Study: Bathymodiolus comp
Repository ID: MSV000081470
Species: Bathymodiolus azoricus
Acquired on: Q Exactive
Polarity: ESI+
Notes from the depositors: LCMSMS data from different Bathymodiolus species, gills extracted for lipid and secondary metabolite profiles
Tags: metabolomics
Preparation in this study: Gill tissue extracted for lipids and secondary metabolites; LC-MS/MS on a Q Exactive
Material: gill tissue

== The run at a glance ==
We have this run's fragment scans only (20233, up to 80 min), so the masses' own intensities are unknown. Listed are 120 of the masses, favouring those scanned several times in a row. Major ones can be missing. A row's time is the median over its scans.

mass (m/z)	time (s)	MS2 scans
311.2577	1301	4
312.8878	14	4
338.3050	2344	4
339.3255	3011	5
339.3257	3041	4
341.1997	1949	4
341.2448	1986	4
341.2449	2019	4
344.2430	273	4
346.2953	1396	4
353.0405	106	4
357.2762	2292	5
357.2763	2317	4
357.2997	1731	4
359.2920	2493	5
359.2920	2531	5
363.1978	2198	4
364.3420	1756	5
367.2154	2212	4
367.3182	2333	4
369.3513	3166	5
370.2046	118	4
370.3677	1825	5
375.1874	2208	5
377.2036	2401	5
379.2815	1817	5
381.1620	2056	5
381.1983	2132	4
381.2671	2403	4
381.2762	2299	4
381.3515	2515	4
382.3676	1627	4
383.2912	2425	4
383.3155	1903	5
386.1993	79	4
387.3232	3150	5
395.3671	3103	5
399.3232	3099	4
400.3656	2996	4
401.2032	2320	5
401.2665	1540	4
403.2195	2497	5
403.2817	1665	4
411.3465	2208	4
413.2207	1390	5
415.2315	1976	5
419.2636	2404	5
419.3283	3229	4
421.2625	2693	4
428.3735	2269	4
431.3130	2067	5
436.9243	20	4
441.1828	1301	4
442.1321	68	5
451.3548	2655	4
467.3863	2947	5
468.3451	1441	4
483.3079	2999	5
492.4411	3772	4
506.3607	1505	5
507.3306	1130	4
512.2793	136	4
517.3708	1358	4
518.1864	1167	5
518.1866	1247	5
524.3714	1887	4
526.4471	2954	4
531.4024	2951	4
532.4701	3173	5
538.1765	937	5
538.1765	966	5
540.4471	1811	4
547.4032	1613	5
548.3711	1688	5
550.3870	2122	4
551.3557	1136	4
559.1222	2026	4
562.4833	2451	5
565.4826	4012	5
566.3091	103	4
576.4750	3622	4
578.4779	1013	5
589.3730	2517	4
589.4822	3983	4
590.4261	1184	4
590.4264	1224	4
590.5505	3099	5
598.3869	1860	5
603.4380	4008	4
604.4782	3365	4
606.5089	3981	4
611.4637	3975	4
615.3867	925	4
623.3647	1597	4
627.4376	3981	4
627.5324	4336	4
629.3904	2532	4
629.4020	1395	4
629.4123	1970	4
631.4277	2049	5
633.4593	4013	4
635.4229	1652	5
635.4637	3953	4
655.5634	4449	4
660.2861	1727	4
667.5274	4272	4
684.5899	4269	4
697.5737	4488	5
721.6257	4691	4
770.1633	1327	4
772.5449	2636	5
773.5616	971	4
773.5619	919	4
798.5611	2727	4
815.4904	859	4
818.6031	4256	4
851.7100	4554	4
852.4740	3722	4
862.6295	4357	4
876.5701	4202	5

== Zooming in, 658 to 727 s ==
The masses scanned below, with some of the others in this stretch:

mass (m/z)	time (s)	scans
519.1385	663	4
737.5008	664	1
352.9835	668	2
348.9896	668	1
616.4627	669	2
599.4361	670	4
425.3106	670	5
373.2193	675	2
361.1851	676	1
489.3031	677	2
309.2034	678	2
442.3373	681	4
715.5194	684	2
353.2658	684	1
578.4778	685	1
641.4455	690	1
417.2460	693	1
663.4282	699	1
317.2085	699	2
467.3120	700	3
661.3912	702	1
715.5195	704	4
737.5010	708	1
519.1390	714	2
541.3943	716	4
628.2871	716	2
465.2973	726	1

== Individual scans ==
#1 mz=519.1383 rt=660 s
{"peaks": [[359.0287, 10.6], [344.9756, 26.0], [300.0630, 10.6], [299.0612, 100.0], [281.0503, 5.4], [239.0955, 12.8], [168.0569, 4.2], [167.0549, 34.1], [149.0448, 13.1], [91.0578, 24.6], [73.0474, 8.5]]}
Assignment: Likely siloxane background ion.

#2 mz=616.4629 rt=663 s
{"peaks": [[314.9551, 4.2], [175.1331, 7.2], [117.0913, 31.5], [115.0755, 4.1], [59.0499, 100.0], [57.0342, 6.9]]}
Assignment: [M+NH4]+ of C30H62O11; best candidate, uncertain: PPG (10), CC(O)COC(C)COC(C)COC(C)COC(C)COC(C)COC(C)COC(C)COC(C)COC(C)CO.
Ranked candidates for C30H62O11 [M+NH4]+:
  PPG (10), CC(O)COC(C)COC(C)COC(C)COC(C)COC(C)COC(C)COC(C)COC(C)COC(C)CO 0.57
  CC(O)COC(C)COC(C)COC(C)COC(C)COCC(C)OCC(C)OCC(C)OCC(C)OCC(C)O 0.06
  something else 0.37
Annotated peaks:
  57.0342 C3H5O+
  59.0499 C3H7O+
  115.0755 C6H11O2+
  117.0913 C6H13O2+
  175.1331 C9H19O3+

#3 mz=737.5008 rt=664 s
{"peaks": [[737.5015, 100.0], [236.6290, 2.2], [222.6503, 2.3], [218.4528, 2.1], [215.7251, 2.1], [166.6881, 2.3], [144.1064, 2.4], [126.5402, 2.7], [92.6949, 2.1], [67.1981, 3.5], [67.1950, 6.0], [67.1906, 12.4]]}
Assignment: Tentative composition C36H74NaO13+. This ion alone may not settle the call.

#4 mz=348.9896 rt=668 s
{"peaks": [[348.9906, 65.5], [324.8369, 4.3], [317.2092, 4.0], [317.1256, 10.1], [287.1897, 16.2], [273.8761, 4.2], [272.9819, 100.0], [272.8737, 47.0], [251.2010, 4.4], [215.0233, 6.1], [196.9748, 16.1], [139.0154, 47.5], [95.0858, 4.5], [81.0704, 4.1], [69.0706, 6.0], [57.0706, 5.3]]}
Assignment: [M+Na]+ of C9H18Cl3O4P; probably Tris(1-chloro-2-propyl)phosphate, CC(CCl)OP(=O)(OC(C)CCl)OC(C)CCl or a near isomer.

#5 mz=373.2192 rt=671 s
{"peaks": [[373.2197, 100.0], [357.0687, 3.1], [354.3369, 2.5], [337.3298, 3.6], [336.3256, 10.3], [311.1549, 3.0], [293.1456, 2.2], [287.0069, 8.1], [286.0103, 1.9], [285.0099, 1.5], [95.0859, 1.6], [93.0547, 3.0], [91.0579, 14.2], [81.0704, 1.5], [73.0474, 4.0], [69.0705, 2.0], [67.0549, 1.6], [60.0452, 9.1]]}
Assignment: Low-mass fragments fit 95.0859 C7H11+, 93.0547 C3H9O3+, 81.0704 C6H9+, 69.0705 C5H9+, 67.0549 C5H7+, 60.0452 C2H6NO+. Formula: undetermined. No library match.

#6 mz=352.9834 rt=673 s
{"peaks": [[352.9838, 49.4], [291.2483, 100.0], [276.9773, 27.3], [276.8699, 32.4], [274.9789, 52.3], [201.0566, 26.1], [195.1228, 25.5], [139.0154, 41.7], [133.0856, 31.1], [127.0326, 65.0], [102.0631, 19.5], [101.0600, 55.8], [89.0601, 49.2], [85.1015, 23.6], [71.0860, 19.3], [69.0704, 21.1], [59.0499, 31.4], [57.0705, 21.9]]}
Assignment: Low-mass fragments fit 101.0600 C5H9O2+, 89.0601 C4H9O2+, 85.1015 C6H13+, 71.0860 C5H11+, 69.0704 C5H9+, 57.0705 C4H9+. Commonly read as 89.0601 (polyethylene glycol unit), though other structures fit. Formula: undetermined. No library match.

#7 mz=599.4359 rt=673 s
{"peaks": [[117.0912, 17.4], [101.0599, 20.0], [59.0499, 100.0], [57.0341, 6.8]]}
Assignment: [M+H]+ of C30H62O11; a weak lead is CC(O)COC(C)COC(C)COC(C)COC(C)COCC(C)OCC(C)OCC(C)OCC(C)OCC(C)O or something close to it. Class: Organooxygen compounds.
Annotated peaks:
  57.0341 C3H5O+
  59.0499 C3H7O+
  101.0599 C5H9O2+
  117.0912 C6H13O2+

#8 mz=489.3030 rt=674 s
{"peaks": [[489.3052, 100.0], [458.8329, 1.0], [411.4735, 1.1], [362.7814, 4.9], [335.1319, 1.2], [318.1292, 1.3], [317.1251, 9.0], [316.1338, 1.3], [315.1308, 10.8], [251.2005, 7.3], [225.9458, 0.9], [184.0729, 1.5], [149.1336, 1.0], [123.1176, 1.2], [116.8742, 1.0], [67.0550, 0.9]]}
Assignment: Tentative composition C23H46NaO9+. This ion alone may not settle the call.

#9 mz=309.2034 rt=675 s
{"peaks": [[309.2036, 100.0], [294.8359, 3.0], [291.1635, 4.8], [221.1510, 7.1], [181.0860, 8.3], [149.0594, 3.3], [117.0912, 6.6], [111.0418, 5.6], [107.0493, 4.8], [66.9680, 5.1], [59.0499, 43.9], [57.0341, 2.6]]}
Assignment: [M+Na]+ of C16H30O4; best candidate, uncertain: 2,2,4-Trimethyl-1,3-pentadienol diisobutyrate, CC(C)C(=O)OCC(C)(C)C(OC(=O)C(C)C)C(C)C.
Ranked candidates for C16H30O4 [M+Na]+:
  2,2,4-Trimethyl-1,3-pentadienol diisobutyrate, CC(C)C(=O)OCC(C)(C)C(OC(=O)C(C)C)C(C)C 0.51
  something else 0.49
Annotated peaks:
  57.0341 C3H5O+
  59.0499 C3H7O+
  107.0493 C7H7O+
  111.0418 C4H8NaO2+
  117.0912 C6H13O2+
  221.1510 C12H22NaO2+ loss of C4H8O2
  309.2036 precursor

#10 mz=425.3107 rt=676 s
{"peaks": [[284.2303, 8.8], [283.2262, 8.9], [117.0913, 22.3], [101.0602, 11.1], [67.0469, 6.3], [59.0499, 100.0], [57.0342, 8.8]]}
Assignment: [M+H]+ of C21H44O8, probably PPG (7), CC(O)COC(C)COC(C)COC(C)COC(C)COC(C)COC(C)CO. Class: Organooxygen compounds.
Ranked candidates for C21H44O8 [M+H]+:
  PPG (7), CC(O)COC(C)COC(C)COC(C)COC(C)COC(C)COC(C)CO 0.71
  something else 0.29
Annotated peaks:
  57.0342 C3H5O+
  59.0499 C3H7O+
  101.0602 C5H9O2+
  117.0913 C6H13O2+

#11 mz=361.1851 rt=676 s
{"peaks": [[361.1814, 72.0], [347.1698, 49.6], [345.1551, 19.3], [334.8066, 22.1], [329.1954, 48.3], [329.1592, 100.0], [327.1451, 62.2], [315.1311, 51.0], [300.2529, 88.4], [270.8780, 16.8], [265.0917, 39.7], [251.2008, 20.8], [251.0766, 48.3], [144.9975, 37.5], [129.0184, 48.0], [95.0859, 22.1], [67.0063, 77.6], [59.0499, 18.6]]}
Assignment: Losses from the precursor: CH4O to 329.1592. Low-mass fragments fit 95.0859 C7H11+. Formula: undetermined. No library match.

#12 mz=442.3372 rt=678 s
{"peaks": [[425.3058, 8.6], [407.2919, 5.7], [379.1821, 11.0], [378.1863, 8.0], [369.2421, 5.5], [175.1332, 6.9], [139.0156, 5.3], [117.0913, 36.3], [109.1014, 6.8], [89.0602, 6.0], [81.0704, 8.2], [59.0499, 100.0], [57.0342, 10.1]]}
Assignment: [M+NH4]+ of C21H44O8; probably PPG (7), CC(O)COC(C)COC(C)COC(C)COC(C)COC(C)COC(C)CO or a near isomer. Class: Organooxygen compounds.
Ranked candidates for C21H44O8 [M+NH4]+:
  PPG (7), CC(O)COC(C)COC(C)COC(C)COC(C)COC(C)COC(C)CO 0.32
  CC(O)COCC(C)OCC(C)OCC(C)OCC(C)OCC(C)OCC(C)O 0.06
  something else 0.62
Annotated peaks:
  57.0342 C3H5O+
  59.0499 C3H7O+
  81.0704 C6H9+
  89.0602 C4H9O2+
  109.1014 C8H13+
  117.0913 C6H13O2+
  175.1332 C9H19O3+

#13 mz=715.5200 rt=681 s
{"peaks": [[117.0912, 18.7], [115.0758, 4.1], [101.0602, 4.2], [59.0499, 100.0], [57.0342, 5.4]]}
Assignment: [M+H]+ of C36H74O13, probably PPG (12), CC(O)COC(C)COC(C)COC(C)COC(C)COC(C)COC(C)COC(C)COC(C)COC(C)COC(C)COC(C)CO. Class: Organooxygen compounds.
Ranked candidates for C36H74O13 [M+H]+:
  PPG (12), CC(O)COC(C)COC(C)COC(C)COC(C)COC(C)COC(C)COC(C)COC(C)COC(C)COC(C)COC(C)CO 0.89
  something else 0.11
Annotated peaks:
  57.0342 C3H5O+
  59.0499 C3H7O+
  101.0602 C5H9O2+
  115.0758 C6H11O2+
  117.0912 C6H13O2+

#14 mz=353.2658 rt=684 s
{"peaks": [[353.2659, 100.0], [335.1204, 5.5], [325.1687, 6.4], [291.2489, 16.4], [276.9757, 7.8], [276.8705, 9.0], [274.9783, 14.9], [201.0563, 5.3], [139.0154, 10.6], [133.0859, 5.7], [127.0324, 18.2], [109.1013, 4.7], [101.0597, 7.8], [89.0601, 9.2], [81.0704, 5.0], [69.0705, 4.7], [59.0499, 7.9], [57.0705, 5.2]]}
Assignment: Low-mass fragments fit 133.0859 C6H13O3+, 109.1013 C8H13+, 101.0597 C5H9O2+, 89.0601 C4H9O2+, 81.0704 C6H9+, 69.0705 C5H9+, 59.0499 C3H7O+, 57.0705 C4H9+. Commonly read as 133.0859 (polyethylene glycol unit), 89.0601 (polyethylene glycol unit), though other structures fit. Formula: undetermined. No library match.

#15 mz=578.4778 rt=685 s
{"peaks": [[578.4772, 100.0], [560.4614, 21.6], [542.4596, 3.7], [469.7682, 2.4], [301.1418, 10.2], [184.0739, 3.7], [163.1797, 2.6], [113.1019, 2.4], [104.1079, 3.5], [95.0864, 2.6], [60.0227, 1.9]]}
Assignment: Tentative composition C35H64NO5+. This scan alone may not settle the call.

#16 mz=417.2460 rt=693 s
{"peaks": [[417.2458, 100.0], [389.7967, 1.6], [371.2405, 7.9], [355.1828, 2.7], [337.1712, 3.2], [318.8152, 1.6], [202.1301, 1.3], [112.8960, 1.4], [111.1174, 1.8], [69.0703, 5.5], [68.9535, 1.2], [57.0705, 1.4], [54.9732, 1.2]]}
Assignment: Low-mass fragments fit 111.1174 C8H15+, 69.0703 C5H9+, 57.0705 C4H9+. Formula: undetermined. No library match.

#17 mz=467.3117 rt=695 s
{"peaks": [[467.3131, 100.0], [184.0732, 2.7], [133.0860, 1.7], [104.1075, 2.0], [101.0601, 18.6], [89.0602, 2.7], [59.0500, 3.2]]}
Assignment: Candidate ion formulas, none certain: C25H43N2O6+ 0.61. Top candidate: [M+H]+ of C25H42N2O6. If C25H43N2O6+: assigned product ions: 104.1075 C5H14NO+, 101.0601 C5H9O2+, 59.0500 C3H7O+. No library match.

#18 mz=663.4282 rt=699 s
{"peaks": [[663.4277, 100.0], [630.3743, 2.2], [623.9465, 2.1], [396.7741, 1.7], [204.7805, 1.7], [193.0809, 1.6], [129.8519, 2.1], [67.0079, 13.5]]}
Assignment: Tentative composition C32H64NaO12+. This ion alone may not settle the call.

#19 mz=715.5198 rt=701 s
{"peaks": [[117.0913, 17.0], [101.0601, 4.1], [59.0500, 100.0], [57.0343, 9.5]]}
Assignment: [M+H]+ of C36H74O13, probably PPG (12), CC(O)COC(C)COC(C)COC(C)COC(C)COC(C)COC(C)COC(C)COC(C)COC(C)COC(C)COC(C)CO. Class: Organooxygen compounds.
Ranked candidates for C36H74O13 [M+H]+:
  PPG (12), CC(O)COC(C)COC(C)COC(C)COC(C)COC(C)COC(C)COC(C)COC(C)COC(C)COC(C)COC(C)CO 0.89
  something else 0.11
Annotated peaks:
  57.0343 C3H5O+
  59.0500 C3H7O+
  101.0601 C5H9O2+
  117.0913 C6H13O2+

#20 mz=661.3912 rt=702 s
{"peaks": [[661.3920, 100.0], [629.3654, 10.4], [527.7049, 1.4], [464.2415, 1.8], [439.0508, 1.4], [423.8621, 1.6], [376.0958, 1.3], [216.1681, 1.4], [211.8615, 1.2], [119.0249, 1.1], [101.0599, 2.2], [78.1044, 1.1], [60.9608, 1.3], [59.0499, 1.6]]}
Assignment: Tentative composition C35H58NaO10+.

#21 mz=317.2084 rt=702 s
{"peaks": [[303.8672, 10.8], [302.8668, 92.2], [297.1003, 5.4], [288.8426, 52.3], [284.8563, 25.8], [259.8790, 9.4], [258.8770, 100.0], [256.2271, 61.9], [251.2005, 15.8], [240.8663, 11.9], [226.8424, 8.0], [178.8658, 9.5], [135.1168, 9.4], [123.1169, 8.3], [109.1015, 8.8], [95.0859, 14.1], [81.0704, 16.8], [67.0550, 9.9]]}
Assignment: Low-mass fragments fit 135.1168 C10H15+, 123.1169 C9H15+, 109.1015 C8H13+, 95.0859 C7H11+, 81.0704 C6H9+, 67.0550 C5H7+. Formula: undetermined. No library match.

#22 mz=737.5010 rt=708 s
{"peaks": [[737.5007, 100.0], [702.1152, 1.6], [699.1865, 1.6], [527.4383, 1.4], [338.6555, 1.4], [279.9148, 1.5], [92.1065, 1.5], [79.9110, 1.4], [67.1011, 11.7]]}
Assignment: Composition C36H74NaO13+; not identified further. This ion alone may not settle the call.

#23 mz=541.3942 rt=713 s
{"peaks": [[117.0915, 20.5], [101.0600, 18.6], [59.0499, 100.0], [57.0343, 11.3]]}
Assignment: [M+H]+ of C27H56O10, probably PPG (9), CC(O)COC(C)COC(C)COC(C)COC(C)COC(C)COC(C)COC(C)COC(C)CO. Class: Organooxygen compounds.
Ranked candidates for C27H56O10 [M+H]+:
  PPG (9), CC(O)COC(C)COC(C)COC(C)COC(C)COC(C)COC(C)COC(C)COC(C)CO 0.71
  something else 0.29
Annotated peaks:
  57.0343 C3H5O+
  59.0499 C3H7O+
  101.0600 C5H9O2+
  117.0915 C6H13O2+

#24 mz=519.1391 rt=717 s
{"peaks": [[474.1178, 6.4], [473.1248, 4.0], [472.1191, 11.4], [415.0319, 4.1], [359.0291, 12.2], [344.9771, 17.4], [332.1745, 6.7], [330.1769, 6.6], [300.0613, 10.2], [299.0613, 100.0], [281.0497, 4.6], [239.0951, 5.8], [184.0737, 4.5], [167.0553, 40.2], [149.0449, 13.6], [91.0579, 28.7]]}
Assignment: Likely siloxane background ion.

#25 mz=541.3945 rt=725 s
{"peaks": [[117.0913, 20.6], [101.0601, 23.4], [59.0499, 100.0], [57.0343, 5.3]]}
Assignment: [M+H]+ of C27H56O10, probably PPG (9), CC(O)COC(C)COC(C)COC(C)COC(C)COC(C)COC(C)COC(C)COC(C)CO. Class: Organooxygen compounds.
Ranked candidates for C27H56O10 [M+H]+:
  PPG (9), CC(O)COC(C)COC(C)COC(C)COC(C)COC(C)COC(C)COC(C)COC(C)CO 0.71
  something else 0.29
Annotated peaks:
  57.0343 C3H5O+
  59.0499 C3H7O+
  101.0601 C5H9O2+
  117.0913 C6H13O2+

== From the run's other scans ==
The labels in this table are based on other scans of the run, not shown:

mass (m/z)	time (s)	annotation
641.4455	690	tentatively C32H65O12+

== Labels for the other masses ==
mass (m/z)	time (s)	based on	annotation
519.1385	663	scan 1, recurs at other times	probably a siloxane background ion (perhaps background, or a peak's tail)
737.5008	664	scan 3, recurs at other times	tentatively C36H74NaO13+ (perhaps background, or a peak's tail)
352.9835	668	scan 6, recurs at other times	unassigned (perhaps background, or a peak's tail)
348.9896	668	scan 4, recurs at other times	likely Tris(1-chloro-2-propyl)phosphate or an isomer, C9H18Cl3O4P [M+Na]+, usually a lab contaminant (perhaps background, or a peak's tail)
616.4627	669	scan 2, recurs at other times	tentatively PPG (10), C30H62O11 [M+NH4]+, usually a lab contaminant (perhaps background, or a peak's tail)
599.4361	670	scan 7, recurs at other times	tentatively CC(O)COC(C)COC(C)COC(C)COC(C)COCC(C)OCC(C)OCC(C)OCC(C)OCC(C)O or an isomer, C30H62O11 [M+H]+, usually a lab contaminant (perhaps background, or a peak's tail)
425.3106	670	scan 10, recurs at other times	likely PPG (7), C21H44O8 [M+H]+, usually a lab contaminant (perhaps background, or a peak's tail)
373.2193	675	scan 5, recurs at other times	unassigned (perhaps background, or a peak's tail)
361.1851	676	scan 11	unassigned
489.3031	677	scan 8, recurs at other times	tentatively C23H46NaO9+ (perhaps background, or a peak's tail)
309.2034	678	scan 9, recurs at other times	tentatively 2,2,4-Trimethyl-1,3-pentadienol diisobutyrate, C16H30O4 [M+Na]+, usually a lab contaminant (perhaps background, or a peak's tail)
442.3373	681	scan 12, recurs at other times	likely PPG (7) or an isomer, C21H44O8 [M+NH4]+, usually a lab contaminant (perhaps background, or a peak's tail)
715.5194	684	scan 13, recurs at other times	likely PPG (12), C36H74O13 [M+H]+, usually a lab contaminant (perhaps background, or a peak's tail)
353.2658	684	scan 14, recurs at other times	unassigned (perhaps background, or a peak's tail)
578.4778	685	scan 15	tentatively C35H64NO5+
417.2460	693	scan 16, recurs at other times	unassigned (perhaps background, or a peak's tail)
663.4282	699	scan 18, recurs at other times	tentatively C32H64NaO12+ (perhaps background, or a peak's tail)
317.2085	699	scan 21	unassigned
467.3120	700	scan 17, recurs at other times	unassigned (perhaps background, or a peak's tail)
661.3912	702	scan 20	tentatively C35H58NaO10+
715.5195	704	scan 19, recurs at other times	likely PPG (12), C36H74O13 [M+H]+, usually a lab contaminant (perhaps background, or a peak's tail)
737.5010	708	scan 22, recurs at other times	probably C36H74NaO13+ (perhaps background, or a peak's tail)
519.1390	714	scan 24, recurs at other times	probably a siloxane background ion (perhaps background, or a peak's tail)
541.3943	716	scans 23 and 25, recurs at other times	likely PPG (9), C27H56O10 [M+H]+, usually a lab contaminant (perhaps background, or a peak's tail)
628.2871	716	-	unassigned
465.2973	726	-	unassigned